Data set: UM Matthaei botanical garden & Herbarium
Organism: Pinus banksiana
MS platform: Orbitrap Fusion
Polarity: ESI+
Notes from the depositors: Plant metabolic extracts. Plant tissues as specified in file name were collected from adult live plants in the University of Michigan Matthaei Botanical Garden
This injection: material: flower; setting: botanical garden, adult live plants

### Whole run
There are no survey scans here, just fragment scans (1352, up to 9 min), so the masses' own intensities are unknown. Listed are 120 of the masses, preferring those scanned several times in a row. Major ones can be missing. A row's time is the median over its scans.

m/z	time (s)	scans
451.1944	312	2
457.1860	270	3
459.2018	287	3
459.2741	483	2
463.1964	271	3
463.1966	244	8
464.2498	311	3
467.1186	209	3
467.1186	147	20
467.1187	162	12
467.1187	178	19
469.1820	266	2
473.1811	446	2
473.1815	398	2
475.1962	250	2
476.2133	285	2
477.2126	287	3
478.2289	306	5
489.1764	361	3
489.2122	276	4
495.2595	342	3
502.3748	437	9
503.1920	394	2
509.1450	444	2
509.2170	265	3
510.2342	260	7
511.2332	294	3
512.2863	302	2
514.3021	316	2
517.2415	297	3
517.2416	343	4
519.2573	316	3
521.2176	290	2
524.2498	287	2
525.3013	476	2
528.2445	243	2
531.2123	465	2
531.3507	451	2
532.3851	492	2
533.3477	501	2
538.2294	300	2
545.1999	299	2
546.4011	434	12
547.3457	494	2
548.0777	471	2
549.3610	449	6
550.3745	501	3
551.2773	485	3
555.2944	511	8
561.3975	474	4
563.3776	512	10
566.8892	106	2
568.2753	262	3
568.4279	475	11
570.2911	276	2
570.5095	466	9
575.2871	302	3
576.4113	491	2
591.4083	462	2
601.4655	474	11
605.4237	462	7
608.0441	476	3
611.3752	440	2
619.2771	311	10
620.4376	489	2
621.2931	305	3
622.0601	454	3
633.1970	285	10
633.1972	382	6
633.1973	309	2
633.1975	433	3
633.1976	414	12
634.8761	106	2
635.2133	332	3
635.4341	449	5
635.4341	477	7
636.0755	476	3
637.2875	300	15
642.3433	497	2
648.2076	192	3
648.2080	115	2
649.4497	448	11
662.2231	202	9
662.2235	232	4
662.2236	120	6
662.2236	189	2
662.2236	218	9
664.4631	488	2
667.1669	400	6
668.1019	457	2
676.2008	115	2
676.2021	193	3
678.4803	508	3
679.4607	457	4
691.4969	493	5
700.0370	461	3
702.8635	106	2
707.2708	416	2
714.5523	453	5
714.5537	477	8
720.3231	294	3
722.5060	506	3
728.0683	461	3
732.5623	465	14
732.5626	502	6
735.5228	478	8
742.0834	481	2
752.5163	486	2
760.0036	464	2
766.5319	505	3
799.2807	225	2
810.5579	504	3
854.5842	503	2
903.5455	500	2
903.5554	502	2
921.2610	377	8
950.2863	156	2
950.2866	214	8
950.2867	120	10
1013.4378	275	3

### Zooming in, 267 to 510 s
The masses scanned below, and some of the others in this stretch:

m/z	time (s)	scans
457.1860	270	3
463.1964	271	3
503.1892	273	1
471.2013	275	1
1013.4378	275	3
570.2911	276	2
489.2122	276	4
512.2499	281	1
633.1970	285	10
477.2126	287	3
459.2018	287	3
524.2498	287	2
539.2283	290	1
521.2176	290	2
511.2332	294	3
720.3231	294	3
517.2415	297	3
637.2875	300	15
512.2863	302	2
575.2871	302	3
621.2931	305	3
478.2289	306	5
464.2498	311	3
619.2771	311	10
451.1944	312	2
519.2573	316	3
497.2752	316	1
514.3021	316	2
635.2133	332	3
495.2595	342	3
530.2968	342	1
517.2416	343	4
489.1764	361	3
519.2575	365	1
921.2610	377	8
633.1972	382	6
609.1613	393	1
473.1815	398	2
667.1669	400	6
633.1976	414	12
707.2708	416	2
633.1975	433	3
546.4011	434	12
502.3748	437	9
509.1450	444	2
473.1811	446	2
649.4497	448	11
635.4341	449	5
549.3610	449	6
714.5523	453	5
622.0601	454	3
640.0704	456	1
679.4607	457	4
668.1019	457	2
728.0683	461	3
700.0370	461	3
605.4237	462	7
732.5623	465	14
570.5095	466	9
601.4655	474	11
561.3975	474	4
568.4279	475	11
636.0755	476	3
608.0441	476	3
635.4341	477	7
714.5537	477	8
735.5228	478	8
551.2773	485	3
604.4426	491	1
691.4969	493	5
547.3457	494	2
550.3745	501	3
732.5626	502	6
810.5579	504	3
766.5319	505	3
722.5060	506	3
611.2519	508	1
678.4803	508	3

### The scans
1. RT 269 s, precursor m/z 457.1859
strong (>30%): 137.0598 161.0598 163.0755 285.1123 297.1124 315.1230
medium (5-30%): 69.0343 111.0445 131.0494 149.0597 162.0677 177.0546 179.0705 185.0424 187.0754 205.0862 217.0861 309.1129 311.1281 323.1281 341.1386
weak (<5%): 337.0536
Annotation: The ion is C25H29O8+. Confidence 0.93.
Annotated peaks:
  341.1386: C20H21O5+
  323.1281: C20H19O4+
  315.1230: C18H19O5+
  311.1281: C19H19O4+
  309.1129: C19H17O4+
  297.1124: C18H17O4+
  285.1123: C17H17O4+
  217.0861: C13H13O3+
  205.0862: C12H13O3+
  187.0754: C12H11O2+
  179.0705: C10H11O3+
  177.0546: C10H9O3+
  163.0755: C10H11O2+
  162.0677: C10H10O2+•
  161.0598: C10H9O2+
  149.0597: C9H9O2+
  137.0598: C8H9O2+
  131.0494: C9H7O+
  111.0445: C6H7O2+
  69.0343: C4H5O+

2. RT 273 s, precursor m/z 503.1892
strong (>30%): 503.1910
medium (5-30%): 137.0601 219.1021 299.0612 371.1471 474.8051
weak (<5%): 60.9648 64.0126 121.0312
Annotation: Tentative composition C24H32NaO10+. Confidence 0.86.
Annotated peaks:
  503.1910: C24H32NaO10+ precursor
  371.1471: C19H24NaO6+
  219.1021: C13H15O3+
  137.0601: C8H9O2+

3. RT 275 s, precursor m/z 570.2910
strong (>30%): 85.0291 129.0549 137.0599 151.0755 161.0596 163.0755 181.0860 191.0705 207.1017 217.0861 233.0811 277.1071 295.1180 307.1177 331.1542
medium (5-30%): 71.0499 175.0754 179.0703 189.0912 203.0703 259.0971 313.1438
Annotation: Ion C28H44NO11+, likely [M+NH4]+ of C28H40O11; structure open. Confidence 0.90.
Annotated peaks:
  331.1542: C19H23O5+
  313.1438: C19H21O4+
  307.1177: C16H19O6+
  295.1180: C15H19O6+
  277.1071: C15H17O5+
  259.0971: C15H15O4+
  233.0811: C13H13O4+
  217.0861: C13H13O3+
  207.1017: C12H15O3+
  203.0703: C12H11O3+
  191.0705: C11H11O3+
  189.0912: C12H13O2+
  181.0860: C10H13O3+
  179.0703: C10H11O3+
  175.0754: C11H11O2+
  163.0755: C10H11O2+
  161.0596: C10H9O2+
  151.0755: C9H11O2+
  137.0599: C8H9O2+
  129.0549: C6H9O3+
  85.0291: C4H5O2+
  71.0499: C4H7O+

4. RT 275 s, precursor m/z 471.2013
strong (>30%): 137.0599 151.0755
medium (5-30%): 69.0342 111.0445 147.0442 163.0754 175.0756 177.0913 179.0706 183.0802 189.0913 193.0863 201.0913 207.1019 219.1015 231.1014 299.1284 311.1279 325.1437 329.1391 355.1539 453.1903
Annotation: The ion is C26H31O8+. Confidence 0.97.
Annotated peaks:
  453.1903: C26H29O7+
  355.1539: C21H23O5+
  329.1391: C19H21O5+
  325.1437: C20H21O4+
  311.1279: C19H19O4+
  299.1284: C18H19O4+
  231.1014: C14H15O3+
  219.1015: C13H15O3+
  207.1019: C12H15O3+
  201.0913: C13H13O2+
  193.0863: C11H13O3+
  189.0913: C12H13O2+
  183.0802: C13H11O+
  179.0706: C10H11O3+
  177.0913: C11H13O2+
  175.0756: C11H11O2+
  163.0754: C10H11O2+
  151.0755: C9H11O2+
  147.0442: C9H7O2+
  137.0599: C8H9O2+
  111.0445: C6H7O2+
  69.0342: C4H5O+

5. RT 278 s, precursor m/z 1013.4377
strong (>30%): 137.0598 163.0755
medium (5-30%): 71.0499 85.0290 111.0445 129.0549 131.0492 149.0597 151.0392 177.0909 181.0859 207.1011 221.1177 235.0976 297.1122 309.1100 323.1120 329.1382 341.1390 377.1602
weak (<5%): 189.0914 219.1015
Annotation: The ion is C52H69O20+. Confidence 0.93.
Annotated peaks:
  377.1602: C20H25O7+
  341.1390: C20H21O5+
  329.1382: C19H21O5+
  323.1120: C16H19O7+
  297.1122: C18H17O4+
  235.0976: C13H15O4+
  221.1177: C13H17O3+
  219.1015: C13H15O3+
  207.1011: C12H15O3+
  189.0914: C12H13O2+
  181.0859: C10H13O3+
  177.0909: C11H13O2+
  163.0755: C10H11O2+
  151.0392: C8H7O3+
  149.0597: C9H9O2+
  137.0598: C8H9O2+
  131.0492: C9H7O+
  129.0549: C6H9O3+
  111.0445: C6H7O2+
  85.0290: C4H5O2+
  71.0499: C4H7O+

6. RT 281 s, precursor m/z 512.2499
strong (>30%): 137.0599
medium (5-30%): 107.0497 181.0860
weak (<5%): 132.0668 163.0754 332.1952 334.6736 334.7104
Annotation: Ion C25H38NO10+, likely [M+NH4]+ of C25H34O10; structure open. Confidence 0.98.
Annotated peaks:
  181.0860: C10H13O3+
  137.0599: C8H9O2+
  107.0497: C7H7O+
Possible structures for C25H34O10 [M+NH4]+ (probability):
  Secoisolariciresinol 9-xyloside, COc1cc(CC(CO)C(COC2OCC(O)C(O)C2O)Cc2ccc(O)c(OC)c2)ccc1O, p=6%
  COc1cc(CC(CO)C(CO)Cc2ccc(OC3OCC(O)C(O)C3O)c(OC)c2)ccc1O, p=4%
  COc1cc(CC(CO)Oc2ccc(CCCOC3OCC(O)C(O)C3O)cc2OC)ccc1O (in silico), p=3%
  COc1cc(CCCO)ccc1OC(CO)Cc1ccc(OC2OCC(O)C(O)C2O)c(OC)c1, p=3%
  none of these, p=84%

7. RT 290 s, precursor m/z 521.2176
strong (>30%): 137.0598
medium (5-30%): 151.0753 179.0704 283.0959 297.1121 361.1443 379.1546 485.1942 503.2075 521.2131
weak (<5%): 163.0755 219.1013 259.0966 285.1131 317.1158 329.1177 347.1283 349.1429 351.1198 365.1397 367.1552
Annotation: The ion is C30H33O8+. Confidence 0.98.
Annotated peaks:
  521.2131: C30H33O8+ precursor
  503.2075: C30H31O7+
  485.1942: C30H29O6+
  379.1546: C23H23O5+
  361.1443: C23H21O4+
  347.1283: C22H19O4+
  297.1121: C18H17O4+
  283.0959: C17H15O4+
  219.1013: C13H15O3+
  179.0704: C10H11O3+
  151.0753: C9H11O2+
  137.0598: C8H9O2+

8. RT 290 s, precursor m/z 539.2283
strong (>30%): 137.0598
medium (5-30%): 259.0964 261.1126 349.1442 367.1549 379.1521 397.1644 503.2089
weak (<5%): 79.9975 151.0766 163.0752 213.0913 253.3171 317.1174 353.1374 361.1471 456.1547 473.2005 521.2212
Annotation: Ion C30H35O9+, likely [M+H]+ of C30H34O9; structure open. Confidence 0.98.
Annotated peaks:
  503.2089: C30H31O7+
  397.1644: C23H25O6+
  367.1549: C22H23O5+
  353.1374: C21H21O5+
  349.1442: C22H21O4+
  261.1126: C15H17O4+
  259.0964: C15H15O4+
  213.0913: C14H13O2+
  137.0598: C8H9O2+
Possible structures for C30H34O9 [M+H]+ (probability):
  COc1cc(CC(CO)c2cc(CC3COC(=O)C3Cc3ccc(O)c(OC)c3)cc(OC)c2O)ccc1O (in silico), p=6%
  Spathulatol, COc1cc(C2Oc3c(OC)cc4c(c3C2CO)C(c2ccc(O)c(OC)c2)C(CO)C(CO)C4)ccc1O, p=5%
  none of these, p=89%

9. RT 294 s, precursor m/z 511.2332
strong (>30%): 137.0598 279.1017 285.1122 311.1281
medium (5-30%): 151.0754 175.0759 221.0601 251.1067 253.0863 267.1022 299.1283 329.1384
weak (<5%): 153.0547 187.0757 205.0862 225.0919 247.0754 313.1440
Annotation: Tentative formulas, best first: C29H35O8+ 0.77. If C29H35O8+: assigned ions: 329.1384 C19H21O5+, 311.1281 C19H19O4+, 299.1283 C18H19O4+, 285.1122 C17H17O4+, 279.1017 C18H15O3+, 267.1022 C17H15O3+, 253.0863 C16H13O3+, 251.1067 C17H15O2+, 221.0601 C15H9O2+, 175.0759 C11H11O2+, 151.0754 C9H11O2+, 137.0598 C8H9O2+.

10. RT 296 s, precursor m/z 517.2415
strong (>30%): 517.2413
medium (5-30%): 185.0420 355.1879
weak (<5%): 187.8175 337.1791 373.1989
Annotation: The ion is C26H38NaO9+. Confidence 0.96.
Annotated peaks:
  517.2413: C26H38NaO9+ precursor
  373.1989: C20H30NaO5+
  355.1879: C20H28NaO4+
  337.1791: C20H26NaO3+
  185.0420: C6H10NaO5+
Possible structures for C26H38O9 [M+Na]+ (probability):
  Paniculoside III, C=C1C(=O)C23CCC4C(C)(C(=O)OC5OC(CO)C(O)C(O)C5O)CCCC4(C)C2C(O)CC1C3, p=8%
  CC1=CC(=O)OC1CC1(C)C(C)CCC2(C)C(C(=O)OC3OC(CO)C(O)C(O)C3O)=CCCC21, p=6%
  none of these, p=86%

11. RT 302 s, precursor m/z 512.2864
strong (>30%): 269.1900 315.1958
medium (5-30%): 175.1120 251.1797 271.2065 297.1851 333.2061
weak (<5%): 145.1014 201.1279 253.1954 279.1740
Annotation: Ion C26H42NO9+, likely [M+NH4]+ of C26H38O9; structure open. Confidence 0.96.
Annotated peaks:
  333.2061: C20H29O4+
  315.1958: C20H27O3+
  271.2065: C19H27O+
  269.1900: C19H25O+
  253.1954: C19H25+
  251.1797: C19H23+
  175.1120: C12H15O+
  145.1014: C11H13+

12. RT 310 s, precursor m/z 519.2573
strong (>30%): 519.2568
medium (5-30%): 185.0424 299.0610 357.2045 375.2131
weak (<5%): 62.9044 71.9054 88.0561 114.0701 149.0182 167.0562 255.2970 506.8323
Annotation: Tentative composition C26H40NaO9+. Another ion of the same compound would help confirm this. Confidence 0.74.
Annotated peaks:
  519.2568: C26H40NaO9+ precursor
  375.2131: C20H32NaO5+
  357.2045: C20H30NaO4+
  185.0424: C6H10NaO5+

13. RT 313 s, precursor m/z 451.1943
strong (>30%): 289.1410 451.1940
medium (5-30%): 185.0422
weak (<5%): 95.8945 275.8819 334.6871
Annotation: The ion is C21H32NaO9+. Confidence 0.92.
Annotated peaks:
  451.1940: C21H32NaO9+ precursor
  289.1410: C15H22NaO4+
  185.0422: C6H10NaO5+
Possible structures for C21H32O9 [M+Na]+ (probability):
  CC1C(O)CC2C13CCC(C)(C(=O)C3)C2(C)C(=O)OC1OC(CO)C(O)C(O)C1O, p=14%
  none of these, p=86%

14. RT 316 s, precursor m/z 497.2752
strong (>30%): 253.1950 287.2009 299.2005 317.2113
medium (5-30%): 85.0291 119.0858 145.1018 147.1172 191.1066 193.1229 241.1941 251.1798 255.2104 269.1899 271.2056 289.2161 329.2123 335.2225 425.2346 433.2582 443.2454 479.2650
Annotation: Tentative composition C26H41O9+. Confidence 0.90.
Annotated peaks:
  479.2650: C26H39O8+
  443.2454: C26H35O6+
  433.2582: C25H37O6+
  425.2346: C26H33O5+
  335.2225: C20H31O4+
  329.2123: C21H29O3+
  317.2113: C20H29O3+
  299.2005: C20H27O2+
  289.2161: C19H29O2+
  287.2009: C19H27O2+
  271.2056: C19H27O+
  269.1899: C19H25O+
  255.2104: C19H27+
  253.1950: C19H25+
  251.1798: C19H23+
  241.1941: C18H25+
  193.1229: C12H17O2+
  191.1066: C12H15O2+
  147.1172: C11H15+
  145.1018: C11H13+
  119.0858: C9H11+
  85.0291: C4H5O2+

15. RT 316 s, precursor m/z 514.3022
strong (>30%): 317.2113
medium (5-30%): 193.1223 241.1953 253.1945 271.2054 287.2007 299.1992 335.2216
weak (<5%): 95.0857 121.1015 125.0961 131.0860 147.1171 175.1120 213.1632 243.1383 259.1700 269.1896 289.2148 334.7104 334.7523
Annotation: Ion C26H44NO9+, likely [M+NH4]+ of C26H40O9; structure open. Confidence 0.97.
Annotated peaks:
  335.2216: C20H31O4+
  317.2113: C20H29O3+
  287.2007: C19H27O2+
  271.2054: C19H27O+
  253.1945: C19H25+
  241.1953: C18H25+
  193.1223: C12H17O2+

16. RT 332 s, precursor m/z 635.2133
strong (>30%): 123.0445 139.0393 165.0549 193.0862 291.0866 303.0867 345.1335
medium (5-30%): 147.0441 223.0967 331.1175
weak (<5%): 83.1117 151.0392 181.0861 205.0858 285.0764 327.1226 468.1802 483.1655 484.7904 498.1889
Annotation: Ion C34H35O12+, likely [M+H]+ of C34H34O12; structure open. Confidence 0.99.
Annotated peaks:
  345.1335: C19H21O6+
  331.1175: C18H19O6+
  303.0867: C16H15O6+
  291.0866: C15H15O6+
  285.0764: C16H13O5+
  223.0967: C12H15O4+
  193.0862: C11H13O3+
  165.0549: C9H9O3+
  151.0392: C8H7O3+
  147.0441: C9H7O2+
  139.0393: C7H7O3+
  123.0445: C7H7O2+

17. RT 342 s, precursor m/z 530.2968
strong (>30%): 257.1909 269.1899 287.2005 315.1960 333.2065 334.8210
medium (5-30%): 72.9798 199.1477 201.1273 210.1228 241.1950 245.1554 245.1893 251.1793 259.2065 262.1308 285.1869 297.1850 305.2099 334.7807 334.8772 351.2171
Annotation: Ion C26H44NO10+, likely [M+NH4]+ of C26H40O10; structure open. Confidence 0.95.
Annotated peaks:
  351.2171: C20H31O5+
  333.2065: C20H29O4+
  305.2099: C19H29O3+
  287.2005: C19H27O2+
  269.1899: C19H25O+
  259.2065: C18H27O+
  257.1909: C18H25O+
  251.1793: C19H23+
  245.1893: C17H25O+
  241.1950: C18H25+
  201.1273: C14H17O+
  199.1477: C15H19+

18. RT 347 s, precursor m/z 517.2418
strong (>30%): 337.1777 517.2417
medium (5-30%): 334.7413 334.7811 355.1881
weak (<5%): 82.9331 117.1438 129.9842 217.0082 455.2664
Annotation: Tentative composition C26H38NaO9+. This scan alone may not settle the call. Confidence 0.86.
Annotated peaks:
  517.2417: C26H38NaO9+ precursor
  355.1881: C20H28NaO4+
  337.1777: C20H26NaO3+

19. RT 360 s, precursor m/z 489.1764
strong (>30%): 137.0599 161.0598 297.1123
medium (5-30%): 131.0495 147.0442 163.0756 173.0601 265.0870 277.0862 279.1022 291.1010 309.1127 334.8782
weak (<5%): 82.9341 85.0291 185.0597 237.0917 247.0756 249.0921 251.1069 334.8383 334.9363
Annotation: The ion is C25H29O10+. Confidence 1.00.
Annotated peaks:
  309.1127: C19H17O4+
  297.1123: C18H17O4+
  291.1010: C19H15O3+
  279.1022: C18H15O3+
  277.0862: C18H13O3+
  265.0870: C17H13O3+
  173.0601: C11H9O2+
  163.0756: C10H11O2+
  161.0598: C10H9O2+
  147.0442: C9H7O2+
  137.0599: C8H9O2+
  131.0495: C9H7O+

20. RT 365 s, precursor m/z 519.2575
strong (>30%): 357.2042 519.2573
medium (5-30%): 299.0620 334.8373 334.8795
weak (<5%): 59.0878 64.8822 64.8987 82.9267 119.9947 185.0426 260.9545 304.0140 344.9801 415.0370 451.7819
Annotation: Tentative composition C26H40NaO9+.

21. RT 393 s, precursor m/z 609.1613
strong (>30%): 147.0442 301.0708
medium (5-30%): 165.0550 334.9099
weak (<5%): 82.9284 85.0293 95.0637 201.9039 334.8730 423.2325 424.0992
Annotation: [M+H]+ of C31H28O13; a weak lead is COc1cc(O)c2c(=O)c(OC3OC(COC(=O)C=Cc4ccc(O)cc4)C(O)C(O)C3O)c(-c3ccc(O)cc3)oc2c1 or something close to it. Confidence 0.51. Class: Flavonoids.
Annotated peaks:
  301.0708: C16H13O6+
  165.0550: C9H9O3+
  147.0442: C9H7O2+
Possible structures for C31H28O13 [M+H]+ (probability):
  COc1cc(O)c2c(=O)c(OC3OC(COC(=O)C=Cc4ccc(O)cc4)C(O)C(O)C3O)c(-c3ccc(O)cc3)oc2c1, p=13%
  COc1ccc(-c2oc3cc(O)cc(O)c3c(=O)c2OC2OC(COC(=O)C=Cc3ccc(O)cc3)C(O)C(O)C2O)cc1, p=7%
  none of these, p=80%

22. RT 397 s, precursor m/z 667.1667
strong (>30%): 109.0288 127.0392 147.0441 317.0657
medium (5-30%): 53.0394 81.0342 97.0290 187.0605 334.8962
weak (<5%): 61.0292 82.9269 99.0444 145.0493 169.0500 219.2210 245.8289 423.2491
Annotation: The ion is C33H31O15+. Confidence 0.95.
Annotated peaks:
  317.0657: C16H13O7+
  187.0605: C8H11O5+
  147.0441: C9H7O2+
  127.0392: C6H7O3+
  109.0288: C6H5O2+
  99.0444: C5H7O2+
  97.0290: C5H5O2+
  81.0342: C5H5O+
  53.0394: C4H5+

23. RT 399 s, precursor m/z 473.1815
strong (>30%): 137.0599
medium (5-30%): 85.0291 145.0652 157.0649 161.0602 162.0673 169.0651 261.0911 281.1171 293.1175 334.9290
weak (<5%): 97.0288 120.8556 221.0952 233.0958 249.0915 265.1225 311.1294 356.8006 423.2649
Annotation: [M+H-H2O]+ of C25H30O10; a weak lead is COc1cc(C2Oc3ccc(C=CCOC4OC(CO)C(O)C(O)C4O)cc3C2CO)ccc1O or something close to it. Confidence 0.52. Class: 2-arylbenzofuran flavonoids.
Annotated peaks:
  293.1175: C19H17O3+
  281.1171: C18H17O3+
  261.0911: C18H13O2+
  233.0958: C17H13O+
  169.0651: C12H9O+
  161.0602: C10H9O2+
  157.0649: C11H9O+
  145.0652: C10H9O+
  137.0599: C8H9O2+
  85.0291: C4H5O2+
Possible structures for C25H30O10 [M+H-H2O]+ (probability):
  COc1cc(C2Oc3ccc(C=CCOC4OC(CO)C(O)C(O)C4O)cc3C2CO)ccc1O, p=24%
  none of these, p=76%

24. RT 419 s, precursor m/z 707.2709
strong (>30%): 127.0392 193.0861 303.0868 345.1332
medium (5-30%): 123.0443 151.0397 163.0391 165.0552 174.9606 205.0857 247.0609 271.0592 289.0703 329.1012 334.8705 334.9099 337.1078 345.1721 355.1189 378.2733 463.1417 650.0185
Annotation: Tentative formulas, best first: C38H43O13+ 0.54. If right, neutral C38H42O13, [M+H]+. If C38H43O13+: assigned product ions: 463.1417 C26H23O8+, 355.1189 C20H19O6+, 345.1332 C19H21O6+, 337.1078 C20H17O5+, 329.1012 C18H17O6+, 303.0868 C16H15O6+, 289.0703 C15H13O6+, 271.0592 C15H11O5+, 247.0609 C13H11O5+, 205.0857 C12H13O3+, 193.0861 C11H13O3+, 165.0552 C9H9O3+, 163.0391 C9H7O3+, 151.0397 C8H7O3+, 127.0392 C6H7O3+, 123.0443 C7H7O2+.

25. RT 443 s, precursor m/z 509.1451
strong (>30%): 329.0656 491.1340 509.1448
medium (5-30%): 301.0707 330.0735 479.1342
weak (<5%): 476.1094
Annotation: Ion C27H25O10+, likely [M+H]+ of C27H24O10; structure open. Confidence 0.98.
Annotated peaks:
  509.1448: C27H25O10+ precursor
  491.1340: C27H23O9+
  479.1342: C26H23O9+
  329.0656: C17H13O7+
  301.0707: C16H13O6+

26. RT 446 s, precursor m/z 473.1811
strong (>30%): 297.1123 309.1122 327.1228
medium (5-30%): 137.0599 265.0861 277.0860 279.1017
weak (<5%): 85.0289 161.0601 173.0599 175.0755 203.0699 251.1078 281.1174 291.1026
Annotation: The ion is C25H29O9+. Confidence 0.95.
Annotated peaks:
  327.1228: C19H19O5+
  309.1122: C19H17O4+
  297.1123: C18H17O4+
  279.1017: C18H15O3+
  277.0860: C18H13O3+
  265.0861: C17H13O3+
  137.0599: C8H9O2+

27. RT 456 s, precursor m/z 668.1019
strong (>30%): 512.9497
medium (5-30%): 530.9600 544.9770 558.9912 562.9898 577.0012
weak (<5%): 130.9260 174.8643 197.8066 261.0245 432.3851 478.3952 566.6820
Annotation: Reads as inorganic or metal-containing ion. Confidence 0.80.

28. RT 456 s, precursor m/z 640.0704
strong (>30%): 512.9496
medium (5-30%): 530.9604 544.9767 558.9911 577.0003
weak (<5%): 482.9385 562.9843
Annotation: Reads as inorganic or metal-containing ion. Confidence 0.65.

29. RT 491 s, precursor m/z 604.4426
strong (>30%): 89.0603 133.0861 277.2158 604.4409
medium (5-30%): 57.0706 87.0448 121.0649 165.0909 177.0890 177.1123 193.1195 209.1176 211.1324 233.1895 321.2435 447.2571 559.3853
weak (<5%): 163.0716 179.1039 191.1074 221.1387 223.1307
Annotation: Ion C32H62NO9+, likely [M+NH4]+ of C32H58O9; structure open. Confidence 0.94.
Annotated peaks:
  604.4409: C32H62NO9+ precursor
  559.3853: C30H55O9+
  447.2571: C22H39O9+
  321.2435: C20H33O3+
  277.2158: C18H29O2+
  233.1895: C16H25O+
  211.1324: C12H19O3+
  209.1176: C12H17O3+
  191.1074: C12H15O2+
  165.0909: C10H13O2+
  121.0649: C8H9O+
  87.0448: C4H7O2+
  57.0706: C4H9+
Possible structures for C32H58O9 [M+NH4]+ (probability):
  CCOCCOCCOCCOCCOCCOCCOCCOCCOc1ccc(C(C)(C)CC(C)(C)C)cc1 (in silico), p=18%
  none of these, p=82%

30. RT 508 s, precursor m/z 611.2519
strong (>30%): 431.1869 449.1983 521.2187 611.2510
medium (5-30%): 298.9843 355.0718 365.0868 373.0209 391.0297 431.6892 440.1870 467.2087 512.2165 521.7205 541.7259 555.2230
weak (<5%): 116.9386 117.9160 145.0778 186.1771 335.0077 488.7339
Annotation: Precursor loses C6H10O5 to 449.1983, C6H12O6 to 431.1869.

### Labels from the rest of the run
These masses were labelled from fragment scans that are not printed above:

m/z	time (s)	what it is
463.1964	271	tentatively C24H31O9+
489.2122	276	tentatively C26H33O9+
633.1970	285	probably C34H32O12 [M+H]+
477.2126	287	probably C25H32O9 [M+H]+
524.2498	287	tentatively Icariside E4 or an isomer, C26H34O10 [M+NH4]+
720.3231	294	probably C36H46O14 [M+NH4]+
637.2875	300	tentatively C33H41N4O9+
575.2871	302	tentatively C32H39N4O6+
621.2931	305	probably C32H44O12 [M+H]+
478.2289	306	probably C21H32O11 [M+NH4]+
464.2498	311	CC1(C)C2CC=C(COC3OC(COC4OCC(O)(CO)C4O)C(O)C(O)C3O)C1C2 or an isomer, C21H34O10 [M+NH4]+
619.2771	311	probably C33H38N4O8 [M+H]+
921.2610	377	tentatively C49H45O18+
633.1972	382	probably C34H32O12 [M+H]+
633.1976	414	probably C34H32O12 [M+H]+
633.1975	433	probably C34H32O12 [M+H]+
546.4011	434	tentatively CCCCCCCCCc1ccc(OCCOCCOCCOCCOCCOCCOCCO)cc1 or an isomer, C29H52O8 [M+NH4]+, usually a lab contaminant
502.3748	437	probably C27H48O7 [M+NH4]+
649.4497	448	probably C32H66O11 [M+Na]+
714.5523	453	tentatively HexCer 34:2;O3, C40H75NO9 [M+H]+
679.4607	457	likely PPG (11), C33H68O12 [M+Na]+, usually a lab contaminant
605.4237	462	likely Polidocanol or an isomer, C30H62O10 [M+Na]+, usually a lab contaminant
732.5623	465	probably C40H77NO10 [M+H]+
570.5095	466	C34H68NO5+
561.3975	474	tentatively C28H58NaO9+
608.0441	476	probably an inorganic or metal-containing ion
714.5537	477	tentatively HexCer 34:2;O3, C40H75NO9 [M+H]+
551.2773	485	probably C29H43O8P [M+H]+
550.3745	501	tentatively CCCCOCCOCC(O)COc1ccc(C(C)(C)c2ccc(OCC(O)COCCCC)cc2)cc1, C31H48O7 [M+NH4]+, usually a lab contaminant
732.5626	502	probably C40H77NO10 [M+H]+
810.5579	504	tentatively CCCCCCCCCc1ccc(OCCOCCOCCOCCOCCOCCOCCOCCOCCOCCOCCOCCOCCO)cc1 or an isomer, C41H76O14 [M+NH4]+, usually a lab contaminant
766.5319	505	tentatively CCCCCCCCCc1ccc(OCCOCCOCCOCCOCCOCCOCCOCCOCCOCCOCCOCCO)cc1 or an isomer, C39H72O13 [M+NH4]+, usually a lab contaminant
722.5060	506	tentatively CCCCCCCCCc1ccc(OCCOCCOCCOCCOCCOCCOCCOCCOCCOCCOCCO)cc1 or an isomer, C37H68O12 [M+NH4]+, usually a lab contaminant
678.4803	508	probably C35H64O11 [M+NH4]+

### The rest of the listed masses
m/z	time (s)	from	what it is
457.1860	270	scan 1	C25H29O8+
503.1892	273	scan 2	tentatively C24H32NaO10+
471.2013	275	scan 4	C26H31O8+
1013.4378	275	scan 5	C52H69O20+
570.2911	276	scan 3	probably C28H40O11 [M+NH4]+
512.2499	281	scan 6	probably C25H34O10 [M+NH4]+
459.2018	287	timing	probably [M+H-H2O]+ of the molecule that gives 477.2126 (C25H32O9)
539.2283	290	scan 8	probably C30H34O9 [M+H]+
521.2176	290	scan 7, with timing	probably [M+H-H2O]+ of the molecule that gives 539.2283 (C30H34O9)
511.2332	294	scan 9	unlabelled
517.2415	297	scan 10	C26H38NaO9+
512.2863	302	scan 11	probably C26H38O9 [M+NH4]+
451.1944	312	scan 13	C21H32NaO9+
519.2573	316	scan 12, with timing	probably [M+Na]+ of the molecule that gives 514.3021 (C26H40O9)
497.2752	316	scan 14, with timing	probably [M+H]+ of the molecule that gives 514.3021 (C26H40O9)
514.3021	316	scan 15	probably C26H40O9 [M+NH4]+
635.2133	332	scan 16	probably C34H34O12 [M+H]+
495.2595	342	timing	probably [M+H-H2O]+ of the molecule that gives 530.2968 (C26H40O10)
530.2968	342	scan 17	probably C26H40O10 [M+NH4]+
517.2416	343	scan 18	tentatively C26H38NaO9+
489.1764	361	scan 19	C25H29O10+
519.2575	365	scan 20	tentatively C26H40NaO9+
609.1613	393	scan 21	tentatively COc1cc(O)c2c(=O)c(OC3OC(COC(=O)C=Cc4ccc(O)cc4)C(O)C(O)C3O)c(-c3ccc(O)cc3)oc2c1 or an isomer, C31H28O13 [M+H]+
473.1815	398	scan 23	tentatively COc1cc(C2Oc3ccc(C=CCOC4OC(CO)C(O)C(O)C4O)cc3C2CO)ccc1O or an isomer, C25H30O10 [M+H-H2O]+
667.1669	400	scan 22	C33H31O15+
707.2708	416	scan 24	unlabelled
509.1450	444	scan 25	probably C27H24O10 [M+H]+
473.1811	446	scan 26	C25H29O9+
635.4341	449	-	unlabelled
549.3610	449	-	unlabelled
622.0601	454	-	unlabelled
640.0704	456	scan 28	probably an inorganic or metal-containing ion
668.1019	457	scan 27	probably an inorganic or metal-containing ion
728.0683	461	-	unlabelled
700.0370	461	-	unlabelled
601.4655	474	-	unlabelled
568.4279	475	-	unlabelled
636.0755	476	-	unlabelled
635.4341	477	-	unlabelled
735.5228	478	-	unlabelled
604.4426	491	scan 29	probably C32H58O9 [M+NH4]+
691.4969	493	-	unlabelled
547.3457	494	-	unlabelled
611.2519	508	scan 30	unlabelled

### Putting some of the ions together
- At 287 s, 2 masses probably come from one molecule, C25H32O9: 477.2126 [M+H]+ and 459.2018 [M+H-H2O]+.
- At 290 s, 2 masses probably come from one molecule, C30H34O9: 539.2283 [M+H]+ and 521.2176 [M+H-H2O]+.
- At 316 s, 3 masses probably come from one molecule, C26H40O9: 514.3021 [M+NH4]+, 497.2752 [M+H]+ and 519.2573 [M+Na]+.
- At 342 s, 2 masses probably come from one molecule, C26H40O10: 530.2968 [M+NH4]+ and 495.2595 [M+H-H2O]+.